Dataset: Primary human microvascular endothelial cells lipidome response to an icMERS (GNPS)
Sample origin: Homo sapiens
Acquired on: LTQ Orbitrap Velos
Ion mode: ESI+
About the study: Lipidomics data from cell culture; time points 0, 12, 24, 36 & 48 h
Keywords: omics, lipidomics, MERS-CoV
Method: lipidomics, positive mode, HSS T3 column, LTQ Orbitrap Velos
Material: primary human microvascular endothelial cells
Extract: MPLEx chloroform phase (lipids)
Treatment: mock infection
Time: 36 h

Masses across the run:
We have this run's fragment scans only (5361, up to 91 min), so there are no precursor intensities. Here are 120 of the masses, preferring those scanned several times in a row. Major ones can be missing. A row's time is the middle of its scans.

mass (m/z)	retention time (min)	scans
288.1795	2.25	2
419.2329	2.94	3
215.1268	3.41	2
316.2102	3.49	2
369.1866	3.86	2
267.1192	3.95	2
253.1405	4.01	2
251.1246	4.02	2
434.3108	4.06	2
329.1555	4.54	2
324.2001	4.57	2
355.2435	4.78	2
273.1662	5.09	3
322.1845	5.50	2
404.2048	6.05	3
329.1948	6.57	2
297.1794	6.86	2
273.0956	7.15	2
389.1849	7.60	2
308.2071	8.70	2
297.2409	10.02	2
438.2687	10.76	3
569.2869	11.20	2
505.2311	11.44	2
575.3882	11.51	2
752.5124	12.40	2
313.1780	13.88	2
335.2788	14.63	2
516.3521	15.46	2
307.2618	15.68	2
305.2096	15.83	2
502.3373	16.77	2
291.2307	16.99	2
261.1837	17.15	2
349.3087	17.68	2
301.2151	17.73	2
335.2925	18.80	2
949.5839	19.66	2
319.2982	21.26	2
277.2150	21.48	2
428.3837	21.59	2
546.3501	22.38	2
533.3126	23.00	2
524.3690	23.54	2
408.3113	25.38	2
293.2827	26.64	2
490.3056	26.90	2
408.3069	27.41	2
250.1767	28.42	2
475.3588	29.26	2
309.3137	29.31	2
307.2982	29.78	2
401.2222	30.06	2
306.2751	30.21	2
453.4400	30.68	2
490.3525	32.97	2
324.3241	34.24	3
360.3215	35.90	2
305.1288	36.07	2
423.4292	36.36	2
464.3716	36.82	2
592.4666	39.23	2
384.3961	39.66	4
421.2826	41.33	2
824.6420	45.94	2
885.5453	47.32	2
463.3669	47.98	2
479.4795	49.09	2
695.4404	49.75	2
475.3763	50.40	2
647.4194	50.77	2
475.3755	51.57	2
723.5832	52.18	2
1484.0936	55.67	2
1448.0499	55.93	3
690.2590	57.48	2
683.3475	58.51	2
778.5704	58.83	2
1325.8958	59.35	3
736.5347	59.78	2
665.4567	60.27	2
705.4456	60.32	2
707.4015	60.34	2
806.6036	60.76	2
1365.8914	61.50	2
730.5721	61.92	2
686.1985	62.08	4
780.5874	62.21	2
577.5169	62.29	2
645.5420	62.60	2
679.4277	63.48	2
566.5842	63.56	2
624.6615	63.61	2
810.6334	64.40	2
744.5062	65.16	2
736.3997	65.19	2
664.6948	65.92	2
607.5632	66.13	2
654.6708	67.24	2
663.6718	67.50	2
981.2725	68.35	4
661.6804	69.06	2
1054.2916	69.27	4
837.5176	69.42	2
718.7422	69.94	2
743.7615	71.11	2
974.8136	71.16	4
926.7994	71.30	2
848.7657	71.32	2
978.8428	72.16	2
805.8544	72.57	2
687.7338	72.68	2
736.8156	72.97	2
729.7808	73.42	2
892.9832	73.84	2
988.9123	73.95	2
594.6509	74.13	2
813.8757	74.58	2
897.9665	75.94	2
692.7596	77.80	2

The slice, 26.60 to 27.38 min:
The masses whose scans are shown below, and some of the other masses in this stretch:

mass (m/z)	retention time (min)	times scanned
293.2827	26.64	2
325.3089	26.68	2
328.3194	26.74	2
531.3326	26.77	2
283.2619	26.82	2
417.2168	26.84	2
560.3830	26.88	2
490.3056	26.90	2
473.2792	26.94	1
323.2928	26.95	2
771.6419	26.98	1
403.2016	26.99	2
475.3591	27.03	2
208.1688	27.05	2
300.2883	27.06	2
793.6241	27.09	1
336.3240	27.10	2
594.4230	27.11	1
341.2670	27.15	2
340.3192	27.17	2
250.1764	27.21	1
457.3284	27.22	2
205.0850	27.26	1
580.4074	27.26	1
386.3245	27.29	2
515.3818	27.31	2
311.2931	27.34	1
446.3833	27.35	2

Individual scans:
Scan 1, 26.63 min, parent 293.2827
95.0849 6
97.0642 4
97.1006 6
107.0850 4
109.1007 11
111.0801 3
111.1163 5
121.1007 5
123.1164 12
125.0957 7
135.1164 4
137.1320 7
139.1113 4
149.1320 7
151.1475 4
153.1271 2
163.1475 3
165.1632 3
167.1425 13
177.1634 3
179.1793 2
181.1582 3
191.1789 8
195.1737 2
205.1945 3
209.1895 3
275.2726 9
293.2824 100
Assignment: The ion is C20H37O+.
Peak formulas, by exact mass: 95.0849 C7H11+ (C13H26O lost) | 97.0642 C6H9O+ (C14H28 lost) | 97.1006 C7H13+ (C13H24O lost) | 107.0850 C8H11+ (C12H26O lost) | 109.1007 C8H13+ (C12H24O lost) | 111.0801 C7H11O+ (C13H26 lost) | 111.1163 C8H15+ (C12H22O lost) | 121.1007 C9H13+ (C11H24O lost) | 123.1164 C9H15+ (C11H22O lost) | 125.0957 C8H13O+ (C12H24 lost) | 135.1164 C10H15+ (C10H22O lost) | 137.1320 C10H17+ (C10H20O lost) | 139.1113 C9H15O+ (C11H22 lost) | 149.1320 C11H17+ (C9H20O lost) | 151.1475 C11H19+ (C9H18O lost) | 153.1271 C10H17O+ (C10H20 lost) | 163.1475 C12H19+ (C8H18O lost) | 165.1632 C12H21+ (C8H16O lost) | 167.1425 C11H19O+ (C9H18 lost) | 177.1634 C13H21+ (C7H16O lost) | 179.1793 C13H23+ (C7H14O lost) | 181.1582 C12H21O+ (C8H16 lost) | 191.1789 C14H23+ (C6H14O lost) | 195.1737 C13H23O+ (C7H14 lost) | 205.1945 C15H25+ (C5H12O lost) | 209.1895 C14H25O+ (C6H12 lost) | 275.2726 C20H35+ (H2O lost) | 293.2824 C20H37O+ precursor

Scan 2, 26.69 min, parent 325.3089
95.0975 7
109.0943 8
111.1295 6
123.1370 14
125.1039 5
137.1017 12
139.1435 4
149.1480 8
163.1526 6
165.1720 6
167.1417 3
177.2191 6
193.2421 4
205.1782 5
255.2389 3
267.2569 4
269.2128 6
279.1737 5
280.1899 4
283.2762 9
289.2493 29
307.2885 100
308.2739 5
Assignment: The ion is C21H41O2+. This scan alone may not settle the call. Some main peaks are unassigned, so the spectrum may be mixed.

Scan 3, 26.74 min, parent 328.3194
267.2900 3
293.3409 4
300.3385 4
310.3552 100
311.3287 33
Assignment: Tentative composition C20H42NO2+. Some main peaks are unassigned, so the spectrum may be mixed.

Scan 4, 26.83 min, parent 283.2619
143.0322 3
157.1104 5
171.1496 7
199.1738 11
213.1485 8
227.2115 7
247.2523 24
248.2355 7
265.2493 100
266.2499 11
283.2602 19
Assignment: Tentative composition C18H35O2+.

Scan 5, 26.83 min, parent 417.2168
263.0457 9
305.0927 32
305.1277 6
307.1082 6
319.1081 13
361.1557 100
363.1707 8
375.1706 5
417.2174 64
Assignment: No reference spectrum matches. Ranked ion formulas (unconfirmed): C24H34O4P+, score 0.44. Precursor loses C4H8 to 361.1557.

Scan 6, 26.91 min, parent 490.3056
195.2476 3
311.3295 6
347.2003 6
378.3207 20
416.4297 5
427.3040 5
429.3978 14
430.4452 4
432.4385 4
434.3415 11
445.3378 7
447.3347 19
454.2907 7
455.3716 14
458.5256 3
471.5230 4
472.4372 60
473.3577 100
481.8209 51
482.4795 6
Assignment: Tentative composition C28H45NO4P+. Another ion of the same compound would help confirm this. Some main peaks are unassigned, so the spectrum may be mixed.

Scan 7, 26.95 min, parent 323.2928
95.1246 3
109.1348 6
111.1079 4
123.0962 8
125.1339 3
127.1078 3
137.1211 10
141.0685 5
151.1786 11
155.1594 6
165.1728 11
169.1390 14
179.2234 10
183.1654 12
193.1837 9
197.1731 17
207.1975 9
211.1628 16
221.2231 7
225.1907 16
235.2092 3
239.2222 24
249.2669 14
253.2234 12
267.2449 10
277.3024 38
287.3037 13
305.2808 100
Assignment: The ion is C21H39O2+. This scan alone may not settle the call. Some main peaks are unassigned, so the spectrum may be mixed.

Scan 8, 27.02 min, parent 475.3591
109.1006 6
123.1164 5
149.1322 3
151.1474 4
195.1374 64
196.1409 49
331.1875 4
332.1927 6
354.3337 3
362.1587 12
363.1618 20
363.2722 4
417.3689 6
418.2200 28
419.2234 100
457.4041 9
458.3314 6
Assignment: Tentative composition C29H48NO4+. The selected precursor is its M+1 isotope peak.

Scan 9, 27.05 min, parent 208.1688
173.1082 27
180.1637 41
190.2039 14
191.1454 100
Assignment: Tentative composition C13H22NO+.

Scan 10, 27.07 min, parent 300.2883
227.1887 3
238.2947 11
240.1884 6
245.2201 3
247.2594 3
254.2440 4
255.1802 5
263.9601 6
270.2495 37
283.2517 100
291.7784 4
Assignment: The ion is C18H38NO2+.

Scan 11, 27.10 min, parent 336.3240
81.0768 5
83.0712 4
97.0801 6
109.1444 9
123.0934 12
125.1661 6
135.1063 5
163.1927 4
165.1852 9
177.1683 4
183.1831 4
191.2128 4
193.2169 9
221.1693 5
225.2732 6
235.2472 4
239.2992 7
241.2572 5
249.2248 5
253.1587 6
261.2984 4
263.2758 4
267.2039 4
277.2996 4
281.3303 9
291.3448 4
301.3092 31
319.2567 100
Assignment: The ion is C22H42NO+. This scan alone may not settle the call. Some main peaks are unassigned, so the spectrum may be mixed.

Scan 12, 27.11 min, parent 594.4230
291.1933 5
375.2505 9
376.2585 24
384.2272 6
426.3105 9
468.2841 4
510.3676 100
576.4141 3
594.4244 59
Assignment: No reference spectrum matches. Ranked ion formulas (unconfirmed): C34H61NO5P+, score 0.73; C36H56N3O4+, score 0.27. The first would be C34H60NO5P as [M+H]+. If C34H61NO5P+: fragments: 510.3676 C29H53NO4P+, 468.2841 C25H43NO5P+, 426.3105 C24H45NO3P+, 384.2272 C20H35NO4P+, 376.2585 C19H39NO4P+.

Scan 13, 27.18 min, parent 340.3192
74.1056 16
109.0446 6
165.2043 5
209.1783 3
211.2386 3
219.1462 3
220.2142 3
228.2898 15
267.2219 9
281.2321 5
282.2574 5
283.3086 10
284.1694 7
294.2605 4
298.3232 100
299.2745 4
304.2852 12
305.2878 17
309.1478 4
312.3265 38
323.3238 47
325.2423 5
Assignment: Tentative composition C21H42NO2+.
Peak formulas, by exact mass: 312.3265 C20H42NO+ (CO lost)

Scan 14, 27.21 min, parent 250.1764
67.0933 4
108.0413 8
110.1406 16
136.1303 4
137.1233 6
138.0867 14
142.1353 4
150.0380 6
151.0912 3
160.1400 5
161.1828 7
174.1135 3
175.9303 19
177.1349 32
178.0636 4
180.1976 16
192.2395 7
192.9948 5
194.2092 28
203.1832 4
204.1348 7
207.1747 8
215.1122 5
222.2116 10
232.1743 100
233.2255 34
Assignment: Tentative composition C13H25NNaO2+. Another ion of the same compound would help confirm this.

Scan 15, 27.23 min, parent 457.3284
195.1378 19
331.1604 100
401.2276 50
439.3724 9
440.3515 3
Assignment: Tentative composition C29H45O4+. Another ion of the same compound would help confirm this. Some main peaks are unassigned, so the spectrum may be mixed.

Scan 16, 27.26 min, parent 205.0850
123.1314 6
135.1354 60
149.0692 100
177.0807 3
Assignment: Tentative composition C12H13O3+. Some main peaks are unassigned, so the spectrum may be mixed.

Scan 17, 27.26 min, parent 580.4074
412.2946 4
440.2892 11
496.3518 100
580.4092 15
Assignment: Tentative composition C35H54N3O4+.
Peak formulas, by exact mass: 440.2892 C26H38N3O3+ (C9H16O lost) | 496.3518 C30H46N3O3+ (C5H8O lost) | 580.4092 C35H54N3O4+ precursor

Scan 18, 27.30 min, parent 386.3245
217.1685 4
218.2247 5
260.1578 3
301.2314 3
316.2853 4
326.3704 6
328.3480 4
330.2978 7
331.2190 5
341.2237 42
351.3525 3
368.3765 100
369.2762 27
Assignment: Tentative composition C22H44NO4+.

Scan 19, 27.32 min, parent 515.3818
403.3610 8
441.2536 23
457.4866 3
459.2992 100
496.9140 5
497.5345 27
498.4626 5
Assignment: Tentative composition C31H51N2O4+. Another ion of the same compound would help confirm this. Some main peaks are unassigned, so the spectrum may be mixed.

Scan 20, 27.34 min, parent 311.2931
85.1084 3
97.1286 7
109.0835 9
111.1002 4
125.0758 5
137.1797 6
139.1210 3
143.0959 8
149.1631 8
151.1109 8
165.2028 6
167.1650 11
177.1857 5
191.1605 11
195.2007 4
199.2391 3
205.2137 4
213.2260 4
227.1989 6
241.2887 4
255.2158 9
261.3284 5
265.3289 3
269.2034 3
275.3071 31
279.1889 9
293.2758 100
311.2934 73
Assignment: Tentative composition C20H39O2+. Some main peaks are unassigned, so the spectrum may be mixed.

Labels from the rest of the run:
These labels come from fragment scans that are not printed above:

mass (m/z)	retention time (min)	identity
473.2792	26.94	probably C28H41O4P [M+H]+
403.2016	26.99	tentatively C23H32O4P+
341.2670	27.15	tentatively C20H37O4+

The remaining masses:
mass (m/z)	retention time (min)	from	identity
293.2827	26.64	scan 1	C20H37O+
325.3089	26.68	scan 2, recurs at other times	probably C21H41O2+ (the spectrum may be mixed) (perhaps background, or a peak's tail)
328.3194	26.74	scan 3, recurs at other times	tentatively C20H42NO2+ (the spectrum may be mixed) (perhaps background, or a peak's tail)
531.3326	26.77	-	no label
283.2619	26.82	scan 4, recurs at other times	tentatively C18H35O2+ (perhaps background, or a peak's tail)
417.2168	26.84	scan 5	no label
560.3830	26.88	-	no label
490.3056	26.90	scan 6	tentatively C28H45NO4P+ (the spectrum may be mixed)
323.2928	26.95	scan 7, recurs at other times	probably C21H39O2+ (the spectrum may be mixed) (perhaps background, or a peak's tail)
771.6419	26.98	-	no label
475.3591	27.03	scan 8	perhaps an isotope peak of C29H48NO4+
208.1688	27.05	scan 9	tentatively C13H22NO+
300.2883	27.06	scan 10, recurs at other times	probably C18H38NO2+ (perhaps background, or a peak's tail)
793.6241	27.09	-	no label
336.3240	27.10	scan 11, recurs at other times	probably C22H42NO+ (the spectrum may be mixed) (perhaps background, or a peak's tail)
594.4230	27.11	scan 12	no label
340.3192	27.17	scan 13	tentatively C21H42NO2+
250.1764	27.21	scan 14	tentatively C13H25NNaO2+
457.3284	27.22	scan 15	tentatively C29H45O4+ (the spectrum may be mixed)
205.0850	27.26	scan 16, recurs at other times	tentatively C12H13O3+ (the spectrum may be mixed) (perhaps background, or a peak's tail)
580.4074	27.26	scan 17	tentatively C35H54N3O4+
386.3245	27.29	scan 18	tentatively C22H44NO4+
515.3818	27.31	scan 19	tentatively C31H51N2O4+ (the spectrum may be mixed)
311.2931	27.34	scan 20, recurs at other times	tentatively C20H39O2+ (the spectrum may be mixed) (perhaps background, or a peak's tail)
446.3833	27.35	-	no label